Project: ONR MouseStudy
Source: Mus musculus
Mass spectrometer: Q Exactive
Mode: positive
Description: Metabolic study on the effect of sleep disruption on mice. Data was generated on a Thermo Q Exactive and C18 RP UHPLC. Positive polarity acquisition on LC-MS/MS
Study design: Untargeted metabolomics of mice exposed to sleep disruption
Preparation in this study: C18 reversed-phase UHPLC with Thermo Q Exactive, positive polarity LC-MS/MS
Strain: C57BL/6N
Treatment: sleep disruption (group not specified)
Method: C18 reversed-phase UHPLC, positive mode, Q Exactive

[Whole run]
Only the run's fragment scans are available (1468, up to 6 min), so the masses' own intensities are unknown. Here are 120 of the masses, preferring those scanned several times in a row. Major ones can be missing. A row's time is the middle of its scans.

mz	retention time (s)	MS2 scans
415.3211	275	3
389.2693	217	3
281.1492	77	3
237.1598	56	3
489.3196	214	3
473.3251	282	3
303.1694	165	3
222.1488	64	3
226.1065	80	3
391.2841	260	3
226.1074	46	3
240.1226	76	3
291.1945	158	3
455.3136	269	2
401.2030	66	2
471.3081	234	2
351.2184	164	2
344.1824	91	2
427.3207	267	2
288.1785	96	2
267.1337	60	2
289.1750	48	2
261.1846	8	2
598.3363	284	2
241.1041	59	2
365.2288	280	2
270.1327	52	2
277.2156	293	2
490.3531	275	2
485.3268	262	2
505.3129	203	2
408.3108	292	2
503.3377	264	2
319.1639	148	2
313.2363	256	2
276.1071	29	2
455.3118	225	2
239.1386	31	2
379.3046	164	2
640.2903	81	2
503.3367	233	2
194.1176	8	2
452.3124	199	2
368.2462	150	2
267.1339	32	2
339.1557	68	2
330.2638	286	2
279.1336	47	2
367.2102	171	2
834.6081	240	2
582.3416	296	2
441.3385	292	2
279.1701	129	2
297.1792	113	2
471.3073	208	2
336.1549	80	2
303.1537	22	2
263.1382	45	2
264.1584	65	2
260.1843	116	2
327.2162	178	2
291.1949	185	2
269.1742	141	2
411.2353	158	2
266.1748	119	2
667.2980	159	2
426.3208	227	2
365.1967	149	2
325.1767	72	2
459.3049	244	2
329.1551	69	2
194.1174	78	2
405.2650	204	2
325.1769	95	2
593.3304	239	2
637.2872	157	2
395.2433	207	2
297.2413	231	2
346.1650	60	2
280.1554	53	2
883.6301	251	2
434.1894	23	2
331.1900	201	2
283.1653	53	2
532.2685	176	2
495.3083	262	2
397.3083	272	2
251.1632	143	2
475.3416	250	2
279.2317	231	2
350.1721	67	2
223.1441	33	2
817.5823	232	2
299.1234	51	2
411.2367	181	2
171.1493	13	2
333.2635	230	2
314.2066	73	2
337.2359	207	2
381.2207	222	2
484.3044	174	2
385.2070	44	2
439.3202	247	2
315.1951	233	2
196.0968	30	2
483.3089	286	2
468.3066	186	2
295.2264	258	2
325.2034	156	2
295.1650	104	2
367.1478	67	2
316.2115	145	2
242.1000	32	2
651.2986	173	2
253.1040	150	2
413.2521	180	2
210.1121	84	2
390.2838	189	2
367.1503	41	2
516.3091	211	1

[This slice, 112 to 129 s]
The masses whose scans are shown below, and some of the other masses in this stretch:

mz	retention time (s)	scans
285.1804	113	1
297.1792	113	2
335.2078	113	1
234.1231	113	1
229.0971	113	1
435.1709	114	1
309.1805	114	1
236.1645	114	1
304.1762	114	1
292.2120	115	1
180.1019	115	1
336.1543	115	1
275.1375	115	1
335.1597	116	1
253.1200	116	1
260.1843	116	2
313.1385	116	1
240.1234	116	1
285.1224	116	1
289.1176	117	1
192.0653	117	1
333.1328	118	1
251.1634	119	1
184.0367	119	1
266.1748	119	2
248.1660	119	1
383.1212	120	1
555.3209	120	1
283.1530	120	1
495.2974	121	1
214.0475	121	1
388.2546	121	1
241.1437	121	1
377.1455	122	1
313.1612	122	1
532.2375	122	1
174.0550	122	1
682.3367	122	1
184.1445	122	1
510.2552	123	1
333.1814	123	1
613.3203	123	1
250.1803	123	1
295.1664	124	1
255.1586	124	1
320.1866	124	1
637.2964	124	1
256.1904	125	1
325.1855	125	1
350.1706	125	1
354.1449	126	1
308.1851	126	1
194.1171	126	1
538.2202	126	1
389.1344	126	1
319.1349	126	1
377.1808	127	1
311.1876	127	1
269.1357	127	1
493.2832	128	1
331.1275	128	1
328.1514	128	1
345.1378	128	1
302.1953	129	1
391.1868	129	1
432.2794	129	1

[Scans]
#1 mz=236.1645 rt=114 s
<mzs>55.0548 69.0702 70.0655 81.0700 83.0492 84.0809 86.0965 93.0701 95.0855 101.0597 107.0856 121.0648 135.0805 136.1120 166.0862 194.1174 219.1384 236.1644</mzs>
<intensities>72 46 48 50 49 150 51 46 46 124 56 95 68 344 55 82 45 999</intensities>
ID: The ion is C14H22NO2+.
Fragment ions:
- 236.1644 = C14H22NO2+ (precursor)
- 219.1384 = C14H19O2+
- 194.1174 = C11H16NO2+
- 166.0862 = C9H12NO2+
- 136.1120 = C9H14N+
- 135.0805 = C9H11O+
- 121.0648 = C8H9O+
- 107.0856 = C8H11+
- 101.0597 = C5H9O2+
- 95.0855 = C7H11+
- 93.0701 = C7H9+
- 86.0965 = C5H12N+
- 84.0809 = C5H10N+
- 83.0492 = C5H7O+
- 81.0700 = C6H9+
- 70.0655 = C4H8N+
- 69.0702 = C5H9+
- 55.0548 = C4H7+

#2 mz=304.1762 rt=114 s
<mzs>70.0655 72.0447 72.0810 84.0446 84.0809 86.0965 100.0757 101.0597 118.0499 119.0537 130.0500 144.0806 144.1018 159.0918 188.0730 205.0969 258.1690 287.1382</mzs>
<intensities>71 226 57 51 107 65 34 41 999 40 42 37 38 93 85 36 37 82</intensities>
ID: Tentative composition C14H26NO6+.
Fragment ions:
- 130.0500 = C5H8NO3+
- 118.0499 = C4H8NO3+
- 101.0597 = C5H9O2+
- 86.0965 = C5H12N+
- 84.0809 = C5H10N+
- 84.0446 = C4H6NO+
- 72.0810 = C4H10N+
- 72.0447 = C3H6NO+
- 70.0655 = C4H8N+
Ranked candidates for C14H25NO6 [M+H]+:
- CC(C)(C)OC(=O)CN(CC(=O)O)CC(=O)OC(C)(C)C (0.22)
- other (0.78)

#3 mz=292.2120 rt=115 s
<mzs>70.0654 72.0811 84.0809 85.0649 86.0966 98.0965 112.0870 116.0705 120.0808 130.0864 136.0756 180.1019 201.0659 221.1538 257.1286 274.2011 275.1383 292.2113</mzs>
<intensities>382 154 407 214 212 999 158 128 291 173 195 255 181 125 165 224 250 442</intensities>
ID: Tentative composition C14H30NO5+. This ion alone may not settle the call.
Fragment ions:
- 292.2113 = C14H30NO5+ (precursor)
- 274.2011 = C14H28NO4+
- 221.1538 = C14H21O2+
- 136.0756 = C8H10NO+
- 130.0864 = C6H12NO2+
- 120.0808 = C8H10N+
- 116.0705 = C5H10NO2+
- 98.0965 = C6H12N+
- 86.0966 = C5H12N+
- 85.0649 = C5H9O+
- 84.0809 = C5H10N+
- 72.0811 = C4H10N+
- 70.0654 = C4H8N+

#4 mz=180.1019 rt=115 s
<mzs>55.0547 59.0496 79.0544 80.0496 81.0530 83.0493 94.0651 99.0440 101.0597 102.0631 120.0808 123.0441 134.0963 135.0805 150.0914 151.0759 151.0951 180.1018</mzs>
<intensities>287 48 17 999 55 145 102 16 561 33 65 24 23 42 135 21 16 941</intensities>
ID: The ion is C10H14NO2+.
Fragment ions:
- 180.1018 = C10H14NO2+ (precursor)
- 150.0914 = C9H12NO+
- 135.0805 = C9H11O+
- 120.0808 = C8H10N+
- 101.0597 = C5H9O2+
- 94.0651 = C6H8N+
- 83.0493 = C5H7O+
- 80.0496 = C5H6N+
- 59.0496 = C3H7O+
- 55.0547 = C4H7+
Ranked candidates for C10H14NO2 [M]+:
- carboxybutylpyridinium, O=C(O)CCCC[n+]1ccccc1 (0.29)
- other (0.71)

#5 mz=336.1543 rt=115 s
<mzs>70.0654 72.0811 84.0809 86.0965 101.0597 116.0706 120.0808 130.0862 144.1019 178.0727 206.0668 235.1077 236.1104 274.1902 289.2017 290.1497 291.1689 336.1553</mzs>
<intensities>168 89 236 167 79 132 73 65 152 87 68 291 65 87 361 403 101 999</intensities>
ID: Tentative composition C16H22N3O5+. This scan alone may not settle the call.
Fragment ions:
- 336.1553 = C16H22N3O5+ (precursor)
- 290.1497 = C15H20N3O3+
- 235.1077 = C12H15N2O3+
- 178.0727 = C9H10N2O2+•
- 144.1019 = C7H14NO2+
- 130.0862 = C6H12NO2+
- 120.0808 = C8H10N+
- 116.0706 = C5H10NO2+
- 101.0597 = C5H9O2+
- 86.0965 = C5H12N+
- 84.0809 = C5H10N+
- 72.0811 = C4H10N+
- 70.0654 = C4H8N+

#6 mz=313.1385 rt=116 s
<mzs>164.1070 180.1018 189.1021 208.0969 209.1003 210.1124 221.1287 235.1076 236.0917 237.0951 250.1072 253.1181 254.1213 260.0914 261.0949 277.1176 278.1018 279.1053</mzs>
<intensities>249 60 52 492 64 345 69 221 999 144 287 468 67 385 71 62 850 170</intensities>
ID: The ion is C14H21N2O6+.
Fragment ions:
- 278.1018 = C14H16NO5+
- 277.1176 = C14H17N2O4+
- 260.0914 = C14H14NO4+
- 253.1181 = C12H17N2O4+
- 250.1072 = C13H16NO4+
- 236.0917 = C12H14NO4+
- 235.1076 = C12H15N2O3+
- 221.1287 = C12H17N2O2+
- 210.1124 = C11H16NO3+
- 208.0969 = C11H14NO3+
- 189.1021 = C11H13N2O+
- 180.1018 = C10H14NO2+
- 164.1070 = C10H14NO+

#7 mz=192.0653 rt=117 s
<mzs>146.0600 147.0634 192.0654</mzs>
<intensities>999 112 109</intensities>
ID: [M+H]+ of C10H9NO3; best candidate, uncertain: 5-hydroxyindole-3-acetic acid, O=C(O)Cc1c[nH]c2ccc(O)cc12.
Fragment ions:
- 192.0654 = C10H10NO3+ (precursor)
- 146.0600 = C9H8NO+
Ranked candidates for C10H9NO3 [M+H]+:
- 5-hydroxyindole-3-acetic acid, O=C(O)Cc1c[nH]c2ccc(O)cc12 (0.52)
- (2-oxo-2,3-dihydro-1H-indol-3-yl)acetic acid, O=C(O)CC1C(O)=Nc2ccccc21 (0.04)
- other (0.44)

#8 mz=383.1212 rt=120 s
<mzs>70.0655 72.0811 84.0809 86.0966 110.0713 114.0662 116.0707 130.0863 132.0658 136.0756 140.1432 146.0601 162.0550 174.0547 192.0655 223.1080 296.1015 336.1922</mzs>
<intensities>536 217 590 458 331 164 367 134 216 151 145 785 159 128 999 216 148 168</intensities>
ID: Possibly a dimer of the ion at 192.0655. Low-mass fragments fit 140.1432 C9H18N+, 132.0658 C5H10NO3+, 130.0863 C6H12NO2+, 116.0707 C5H10NO2+, 86.0966 C5H12N+, 84.0809 C5H10N+, 72.0811 C4H10N+, 70.0655 C4H8N+. Commonly read as 86.0966 (leucine or isoleucine immonium), 84.0809 (lysine or pipecolate immonium), 70.0655 (proline immonium), though other structures fit.

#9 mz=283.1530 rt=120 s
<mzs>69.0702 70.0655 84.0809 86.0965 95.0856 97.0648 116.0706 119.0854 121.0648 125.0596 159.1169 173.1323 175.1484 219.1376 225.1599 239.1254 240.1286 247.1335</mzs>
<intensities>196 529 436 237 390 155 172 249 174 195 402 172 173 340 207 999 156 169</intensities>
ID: Losses from the precursor: CH2O2 + H2O to 219.1376. Low-mass fragments fit 173.1323 C13H17+, 159.1169 C12H15+, 119.0854 C9H11+, 116.0706 C5H10NO2+, 97.0648 C6H9O+, 95.0856 C7H11+, 86.0965 C5H12N+, 84.0809 C5H10N+, 70.0655 C4H8N+, 69.0702 C5H9+. Commonly read as 86.0965 (leucine or isoleucine immonium), 84.0809 (lysine or pipecolate immonium), 70.0655 (proline immonium), though other structures fit.

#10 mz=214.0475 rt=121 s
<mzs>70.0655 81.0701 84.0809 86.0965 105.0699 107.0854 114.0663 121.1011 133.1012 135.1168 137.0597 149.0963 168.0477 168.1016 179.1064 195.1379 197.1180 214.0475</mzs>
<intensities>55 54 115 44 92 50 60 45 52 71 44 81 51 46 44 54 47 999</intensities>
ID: Elutes with scan 7, and the two masses fit one molecule, C10H9NO3, as [M+H]+ there and [M+Na]+ here. The ion is then C10H9NNaO3+.

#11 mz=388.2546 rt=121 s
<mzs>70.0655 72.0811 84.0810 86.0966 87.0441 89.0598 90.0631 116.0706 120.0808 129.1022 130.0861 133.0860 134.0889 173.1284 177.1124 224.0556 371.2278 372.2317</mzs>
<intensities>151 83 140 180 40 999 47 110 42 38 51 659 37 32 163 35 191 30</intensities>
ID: [M+NH4]+ of C16H34O9, probably Octaethylene glycol, OCCOCCOCCOCCOCCOCCOCCOCCO.
Fragment ions:
- 371.2278 = C16H35O9+
- 177.1124 = C8H17O4+
- 89.0598 = C4H9O2+
Ranked candidates for C16H34O9 [M+NH4]+:
- Octaethylene glycol, OCCOCCOCCOCCOCCOCCOCCOCCO (0.87)
- other (0.13)

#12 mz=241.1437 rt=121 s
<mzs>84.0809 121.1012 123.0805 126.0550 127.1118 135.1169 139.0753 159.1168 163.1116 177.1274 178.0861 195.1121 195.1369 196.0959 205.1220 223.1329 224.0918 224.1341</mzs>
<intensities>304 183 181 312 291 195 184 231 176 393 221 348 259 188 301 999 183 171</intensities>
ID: Losses from the precursor: H2O to 223.1329, 2 H2O to 205.1220, CH2O2 + H2O to 177.1274. Low-mass fragments fit 135.1169 C10H15+, 127.1118 C8H15O+, 123.0805 C8H11O+, 84.0809 C5H10N+. Commonly read as 84.0809 (lysine or pipecolate immonium), though other structures fit.

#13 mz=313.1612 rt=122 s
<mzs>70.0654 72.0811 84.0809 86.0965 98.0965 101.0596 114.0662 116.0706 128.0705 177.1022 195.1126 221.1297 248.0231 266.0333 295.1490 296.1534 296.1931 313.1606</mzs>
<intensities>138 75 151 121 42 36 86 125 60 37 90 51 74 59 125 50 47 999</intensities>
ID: Formula candidates: C11H25N2O8+, score 0.09. Low-mass fragments fit 116.0706 C5H10NO2+, 98.0965 C6H12N+, 86.0965 C5H12N+, 84.0809 C5H10N+, 72.0811 C4H10N+, 70.0654 C4H8N+. Commonly read as 86.0965 (leucine or isoleucine immonium), 84.0809 (lysine or pipecolate immonium), 70.0654 (proline immonium), though other structures fit.

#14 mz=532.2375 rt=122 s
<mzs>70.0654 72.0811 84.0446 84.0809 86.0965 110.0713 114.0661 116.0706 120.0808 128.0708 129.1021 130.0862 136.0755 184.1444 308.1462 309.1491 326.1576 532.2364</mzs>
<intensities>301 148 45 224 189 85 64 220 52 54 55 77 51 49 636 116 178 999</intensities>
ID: Low-mass fragments fit 128.0708 C6H10NO2+, 120.0808 C8H10N+, 116.0706 C5H10NO2+, 114.0661 C4H8N3O+, 86.0965 C5H12N+, 84.0809 C5H10N+, 84.0446 C4H6NO+, 72.0811 C4H10N+, 70.0654 C4H8N+. Commonly read as 86.0965 (leucine or isoleucine immonium), 84.0809 (lysine or pipecolate immonium), 70.0654 (proline immonium), though other structures fit.

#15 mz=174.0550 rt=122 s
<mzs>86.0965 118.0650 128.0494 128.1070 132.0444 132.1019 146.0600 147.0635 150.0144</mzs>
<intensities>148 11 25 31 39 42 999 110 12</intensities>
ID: C10H8NO2+; most likely C10H7NO2 as [M+H]+. No structure assigned.
Fragment ions:
- 146.0600 = C9H8NO+
Ranked candidates:
- N-Phenylmaleimide, O=C1C=CC(=O)N1c1ccccc1 as [M+H]+ (0.09)
- (2-oxo-2,3-dihydro-1H-indol-3-yl)acetic acid, O=C(O)CC1C(O)=Nc2ccccc21 as [M+H-H2O]+ (0.06)
- other (0.85)

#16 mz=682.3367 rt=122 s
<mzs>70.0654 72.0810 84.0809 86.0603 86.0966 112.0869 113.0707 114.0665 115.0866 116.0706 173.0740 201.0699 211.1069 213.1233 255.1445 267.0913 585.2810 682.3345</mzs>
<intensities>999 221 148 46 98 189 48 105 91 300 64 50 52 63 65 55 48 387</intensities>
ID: Low-mass fragments fit 116.0706 C5H10NO2+, 115.0866 C5H11N2O+, 112.0869 C5H10N3+, 86.0966 C5H12N+, 84.0809 C5H10N+, 72.0810 C4H10N+, 70.0654 C4H8N+. Commonly read as 70.0654 (proline immonium), though other structures fit.

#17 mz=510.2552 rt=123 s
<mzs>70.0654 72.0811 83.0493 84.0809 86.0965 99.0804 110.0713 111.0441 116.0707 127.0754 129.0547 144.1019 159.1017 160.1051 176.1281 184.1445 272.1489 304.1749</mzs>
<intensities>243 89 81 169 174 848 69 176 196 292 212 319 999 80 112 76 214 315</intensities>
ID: Formula candidates: C22H40NO12+, score 0.65. Under C22H40NO12+: peaks explained: 304.1749 C14H26NO6+, 272.1489 C13H22NO5+, 176.1281 C8H18NO3+, 159.1017 C8H15O3+, 129.0547 C6H9O3+, 127.0754 C7H11O2+, 111.0441 C6H7O2+, 99.0804 C6H11O+, 83.0493 C5H7O+.

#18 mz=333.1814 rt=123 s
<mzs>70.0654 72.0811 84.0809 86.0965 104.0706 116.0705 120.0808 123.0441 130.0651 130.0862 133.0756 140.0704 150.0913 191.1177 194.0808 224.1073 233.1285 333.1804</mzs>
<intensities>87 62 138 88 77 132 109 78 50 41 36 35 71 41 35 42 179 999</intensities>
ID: Tentative composition C18H25N2O4+. This ion alone may not settle the call.
Fragment ions:
- 333.1804 = C18H25N2O4+ (precursor)
- 233.1285 = C13H17N2O2+
- 224.1073 = C15H14NO+
- 194.0808 = C10H12NO3+
- 191.1177 = C11H15N2O+
- 150.0913 = C9H12NO+
- 140.0704 = C7H10NO2+
- 133.0756 = C8H9N2+
- 130.0862 = C6H12NO2+
- 130.0651 = C9H8N+
- 123.0441 = C7H7O2+
- 120.0808 = C8H10N+
- 116.0705 = C5H10NO2+
- 104.0706 = C4H10NO2+
- 86.0965 = C5H12N+
- 84.0809 = C5H10N+
- 72.0811 = C4H10N+
- 70.0654 = C4H8N+

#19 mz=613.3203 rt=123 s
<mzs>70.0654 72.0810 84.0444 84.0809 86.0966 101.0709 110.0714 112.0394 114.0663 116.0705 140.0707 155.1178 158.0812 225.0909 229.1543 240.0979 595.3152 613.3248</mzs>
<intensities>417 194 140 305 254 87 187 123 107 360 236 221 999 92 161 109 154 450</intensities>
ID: Low-mass fragments fit 158.0812 C7H12NO3+, 140.0707 C7H10NO2+, 116.0705 C5H10NO2+, 112.0394 C5H6NO2+, 101.0709 C4H9N2O+, 86.0966 C5H12N+, 84.0809 C5H10N+, 84.0444 C4H6NO+, 72.0810 C4H10N+, 70.0654 C4H8N+. Commonly read as 84.0809 (lysine or pipecolate immonium), 70.0654 (proline immonium), though other structures fit.

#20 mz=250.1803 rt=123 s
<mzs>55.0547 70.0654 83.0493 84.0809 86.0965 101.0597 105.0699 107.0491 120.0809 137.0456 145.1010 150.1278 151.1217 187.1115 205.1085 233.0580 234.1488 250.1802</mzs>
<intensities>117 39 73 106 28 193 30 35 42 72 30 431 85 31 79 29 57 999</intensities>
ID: Tentative composition C15H24NO2+.
Fragment ions:
- 250.1802 = C15H24NO2+ (precursor)
- 234.1488 = C14H20NO2+
- 187.1115 = C13H15O+
- 150.1278 = C10H16N+
- 145.1010 = C11H13+
- 120.0809 = C8H10N+
- 107.0491 = C7H7O+
- 105.0699 = C8H9+
- 101.0597 = C5H9O2+
- 86.0965 = C5H12N+
- 84.0809 = C5H10N+
- 83.0493 = C5H7O+
- 70.0654 = C4H8N+
- 55.0547 = C4H7+

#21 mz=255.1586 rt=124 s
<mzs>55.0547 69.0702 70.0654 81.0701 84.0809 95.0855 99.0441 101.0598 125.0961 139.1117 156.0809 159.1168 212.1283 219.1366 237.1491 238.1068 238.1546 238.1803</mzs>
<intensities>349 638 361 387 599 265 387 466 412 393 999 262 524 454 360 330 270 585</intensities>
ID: Losses from the precursor: H2O to 237.1491, 2 H2O to 219.1366. Low-mass fragments fit 156.0809 C11H10N+, 125.0961 C8H13O+, 101.0598 C5H9O2+, 95.0855 C7H11+, 84.0809 C5H10N+, 81.0701 C6H9+, 70.0654 C4H8N+, 69.0702 C5H9+, 55.0547 C4H7+. Commonly read as 84.0809 (lysine or pipecolate immonium), 70.0654 (proline immonium), though other structures fit.

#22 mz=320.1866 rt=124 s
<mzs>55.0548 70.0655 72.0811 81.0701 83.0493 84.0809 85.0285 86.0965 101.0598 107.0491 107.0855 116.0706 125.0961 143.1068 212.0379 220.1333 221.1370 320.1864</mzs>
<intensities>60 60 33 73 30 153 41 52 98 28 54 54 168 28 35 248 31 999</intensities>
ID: Tentative composition C18H26NO4+.
Fragment ions:
- 320.1864 = C18H26NO4+ (precursor)
- 220.1333 = C13H18NO2+
- 143.1068 = C8H15O2+
- 125.0961 = C8H13O+
- 116.0706 = C5H10NO2+
- 107.0855 = C8H11+
- 107.0491 = C7H7O+
- 101.0598 = C5H9O2+
- 86.0965 = C5H12N+
- 85.0285 = C4H5O2+
- 84.0809 = C5H10N+
- 83.0493 = C5H7O+
- 81.0701 = C6H9+
- 72.0811 = C4H10N+
- 70.0655 = C4H8N+
- 55.0548 = C4H7+

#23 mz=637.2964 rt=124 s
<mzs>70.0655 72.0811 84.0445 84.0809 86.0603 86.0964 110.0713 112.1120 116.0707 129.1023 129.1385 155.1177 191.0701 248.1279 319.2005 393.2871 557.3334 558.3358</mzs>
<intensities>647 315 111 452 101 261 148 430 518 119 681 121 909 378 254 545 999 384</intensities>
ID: Low-mass fragments fit 129.1385 C7H17N2+, 129.1023 C6H13N2O+, 116.0707 C5H10NO2+, 112.1120 C7H14N+, 86.0964 C5H12N+, 86.0603 C4H8NO+, 84.0809 C5H10N+, 84.0445 C4H6NO+, 72.0811 C4H10N+, 70.0655 C4H8N+. Commonly read as 86.0964 (leucine or isoleucine immonium), 84.0809 (lysine or pipecolate immonium), 70.0655 (proline immonium), though other structures fit.

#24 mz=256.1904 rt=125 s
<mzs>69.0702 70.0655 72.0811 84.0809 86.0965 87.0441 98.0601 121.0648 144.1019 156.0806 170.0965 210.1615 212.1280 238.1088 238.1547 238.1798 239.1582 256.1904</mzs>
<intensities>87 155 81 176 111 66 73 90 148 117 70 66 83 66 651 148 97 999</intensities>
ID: Tentative composition C14H26NO3+.
Fragment ions:
- 256.1904 = C14H26NO3+ (precursor)
- 238.1798 = C14H24NO2+
- 212.1280 = C11H18NO3+
- 144.1019 = C7H14NO2+
- 121.0648 = C8H9O+
- 98.0601 = C5H8NO+
- 87.0441 = C4H7O2+
- 86.0965 = C5H12N+
- 84.0809 = C5H10N+
- 72.0811 = C4H10N+
- 70.0655 = C4H8N+
- 69.0702 = C5H9+

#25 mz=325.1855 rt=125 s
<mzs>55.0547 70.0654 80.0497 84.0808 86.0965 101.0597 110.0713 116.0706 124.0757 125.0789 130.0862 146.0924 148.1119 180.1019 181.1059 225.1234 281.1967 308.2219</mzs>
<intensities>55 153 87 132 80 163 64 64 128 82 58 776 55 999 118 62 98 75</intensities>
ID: Formula candidates: C15H25N4O4+, score 0.23. Low-mass fragments fit 148.1119 C10H14N+, 116.0706 C5H10NO2+, 101.0597 C5H9O2+, 86.0965 C5H12N+, 84.0808 C5H10N+, 80.0497 C5H6N+, 70.0654 C4H8N+, 55.0547 C4H7+. Commonly read as 70.0654 (proline immonium), though other structures fit.

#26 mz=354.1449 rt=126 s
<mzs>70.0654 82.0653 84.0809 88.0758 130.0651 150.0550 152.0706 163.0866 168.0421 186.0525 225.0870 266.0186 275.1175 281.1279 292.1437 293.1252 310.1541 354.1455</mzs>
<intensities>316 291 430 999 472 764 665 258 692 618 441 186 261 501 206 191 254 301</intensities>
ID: Reads as calcium adduct ion (CaC13H27N2O5Na+).

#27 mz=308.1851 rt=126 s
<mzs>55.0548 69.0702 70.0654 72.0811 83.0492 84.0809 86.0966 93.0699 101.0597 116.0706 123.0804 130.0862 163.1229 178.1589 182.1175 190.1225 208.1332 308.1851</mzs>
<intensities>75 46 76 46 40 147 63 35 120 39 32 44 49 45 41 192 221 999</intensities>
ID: C17H26NO4+; most likely C17H25NO4 as [M+H]+. No structure assigned.
Fragment ions:
- 308.1851 = C17H26NO4+ (precursor)
- 208.1332 = C12H18NO2+
- 190.1225 = C12H16NO+
- 182.1175 = C10H16NO2+
- 178.1589 = C12H20N+
- 130.0862 = C6H12NO2+
- 123.0804 = C8H11O+
- 116.0706 = C5H10NO2+
- 101.0597 = C5H9O2+
- 93.0699 = C7H9+
- 86.0966 = C5H12N+
- 84.0809 = C5H10N+
- 83.0492 = C5H7O+
- 72.0811 = C4H10N+
- 70.0654 = C4H8N+
- 69.0702 = C5H9+
- 55.0548 = C4H7+

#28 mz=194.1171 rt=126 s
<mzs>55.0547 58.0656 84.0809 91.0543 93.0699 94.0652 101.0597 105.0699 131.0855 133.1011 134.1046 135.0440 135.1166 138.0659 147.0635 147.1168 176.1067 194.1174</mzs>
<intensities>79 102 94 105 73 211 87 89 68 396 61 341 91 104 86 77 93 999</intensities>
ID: The ion is C11H16NO2+.
Fragment ions:
- 194.1174 = C11H16NO2+ (precursor)
- 176.1067 = C11H14NO+
- 135.1166 = C10H15+
- 135.0440 = C8H7O2+
- 131.0855 = C10H11+
- 105.0699 = C8H9+
- 101.0597 = C5H9O2+
- 94.0652 = C6H8N+
- 93.0699 = C7H9+
- 91.0543 = C7H7+
- 84.0809 = C5H10N+
- 58.0656 = C3H8N+
- 55.0547 = C4H7+

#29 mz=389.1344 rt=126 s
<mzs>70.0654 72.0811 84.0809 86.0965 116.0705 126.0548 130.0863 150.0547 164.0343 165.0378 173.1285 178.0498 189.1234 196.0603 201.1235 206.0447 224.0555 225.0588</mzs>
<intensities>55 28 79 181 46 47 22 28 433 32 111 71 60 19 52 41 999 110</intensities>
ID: C19H21N2O7+; most likely C19H20N2O7 as [M+H]+. No structure assigned.
Fragment ions:
- 224.0555 = C10H10NO5+
- 206.0447 = C10H8NO4+
- 178.0498 = C9H8NO3+
- 164.0343 = C8H6NO3+
- 126.0548 = C6H8NO2+
- 116.0705 = C5H10NO2+
- 86.0965 = C5H12N+
- 84.0809 = C5H10N+
- 70.0654 = C4H8N+

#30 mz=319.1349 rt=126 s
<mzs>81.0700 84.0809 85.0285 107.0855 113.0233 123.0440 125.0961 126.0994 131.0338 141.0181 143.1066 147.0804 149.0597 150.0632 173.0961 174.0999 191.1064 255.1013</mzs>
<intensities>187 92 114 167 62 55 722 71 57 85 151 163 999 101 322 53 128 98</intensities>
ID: Low-mass fragments fit 113.0233 C5H5O3+, 107.0855 C8H11+, 85.0285 C4H5O2+, 84.0809 C5H10N+, 81.0700 C6H9+.

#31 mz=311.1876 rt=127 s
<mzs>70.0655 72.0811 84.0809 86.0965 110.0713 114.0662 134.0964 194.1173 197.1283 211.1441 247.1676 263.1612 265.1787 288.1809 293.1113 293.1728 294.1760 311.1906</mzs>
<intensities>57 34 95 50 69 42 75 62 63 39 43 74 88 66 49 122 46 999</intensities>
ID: Low-mass fragments fit 134.0964 C9H12N+, 86.0965 C5H12N+, 84.0809 C5H10N+, 72.0811 C4H10N+, 70.0655 C4H8N+. Commonly read as 86.0965 (leucine or isoleucine immonium), 84.0809 (lysine or pipecolate immonium), 70.0655 (proline immonium), though other structures fit.

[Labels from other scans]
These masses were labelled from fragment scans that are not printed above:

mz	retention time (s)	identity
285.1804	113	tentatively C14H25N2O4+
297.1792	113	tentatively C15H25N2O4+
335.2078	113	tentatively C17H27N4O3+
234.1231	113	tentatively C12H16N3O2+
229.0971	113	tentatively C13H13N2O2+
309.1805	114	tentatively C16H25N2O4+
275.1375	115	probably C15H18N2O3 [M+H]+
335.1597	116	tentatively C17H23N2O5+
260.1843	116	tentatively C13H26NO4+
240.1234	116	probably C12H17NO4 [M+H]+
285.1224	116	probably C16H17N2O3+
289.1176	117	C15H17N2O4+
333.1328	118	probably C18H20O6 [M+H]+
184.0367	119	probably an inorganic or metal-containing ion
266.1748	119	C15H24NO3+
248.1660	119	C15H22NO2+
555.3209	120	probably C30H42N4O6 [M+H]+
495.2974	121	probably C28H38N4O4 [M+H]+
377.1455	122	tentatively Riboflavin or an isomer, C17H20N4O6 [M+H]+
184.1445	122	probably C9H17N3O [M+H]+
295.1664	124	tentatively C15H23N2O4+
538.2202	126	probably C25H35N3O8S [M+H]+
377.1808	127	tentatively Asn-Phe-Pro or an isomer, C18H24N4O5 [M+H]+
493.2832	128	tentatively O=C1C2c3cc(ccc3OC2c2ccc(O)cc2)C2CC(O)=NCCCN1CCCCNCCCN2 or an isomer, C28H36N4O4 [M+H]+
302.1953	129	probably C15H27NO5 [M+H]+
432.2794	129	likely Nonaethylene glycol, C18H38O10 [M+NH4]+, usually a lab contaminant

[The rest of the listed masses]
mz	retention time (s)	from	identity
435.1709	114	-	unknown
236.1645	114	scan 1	C14H22NO2+
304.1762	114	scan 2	tentatively C14H26NO6+
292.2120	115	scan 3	tentatively C14H30NO5+
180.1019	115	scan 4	C10H14NO2+
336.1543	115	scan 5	tentatively C16H22N3O5+
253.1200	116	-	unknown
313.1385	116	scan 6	C14H21N2O6+
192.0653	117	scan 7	tentatively 5-hydroxyindole-3-acetic acid, C10H9NO3 [M+H]+
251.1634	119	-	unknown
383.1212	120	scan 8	unknown
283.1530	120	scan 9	unknown
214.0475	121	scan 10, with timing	probably [M+Na]+ of the molecule that gives 192.0653 (tentatively 5-hydroxyindole-3-acetic acid)
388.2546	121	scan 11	likely Octaethylene glycol, C16H34O9 [M+NH4]+, usually a lab contaminant
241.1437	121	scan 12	unknown
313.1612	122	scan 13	unknown
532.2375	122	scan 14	unknown
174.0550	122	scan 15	probably C10H7NO2 [M+H]+
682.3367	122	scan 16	unknown
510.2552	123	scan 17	unknown
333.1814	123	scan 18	tentatively C18H25N2O4+
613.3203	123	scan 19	unknown
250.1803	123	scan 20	tentatively C15H24NO2+
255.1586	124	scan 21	unknown
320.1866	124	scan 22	tentatively C18H26NO4+
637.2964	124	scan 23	unknown
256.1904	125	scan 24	tentatively C14H26NO3+
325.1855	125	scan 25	unknown
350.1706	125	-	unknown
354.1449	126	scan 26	probably a calcium adduct ion
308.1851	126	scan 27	probably C17H25NO4 [M+H]+
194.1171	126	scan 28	C11H16NO2+
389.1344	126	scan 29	probably C19H20N2O7 [M+H]+
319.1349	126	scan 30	unknown
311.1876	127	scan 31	unknown
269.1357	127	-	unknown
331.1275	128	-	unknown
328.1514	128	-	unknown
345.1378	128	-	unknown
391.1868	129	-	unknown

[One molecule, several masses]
- At 117 s, 2 masses probably come from one molecule, tentatively 5-hydroxyindole-3-acetic acid (C10H9NO3): 192.0653 [M+H]+ and 214.0475 [M+Na]+.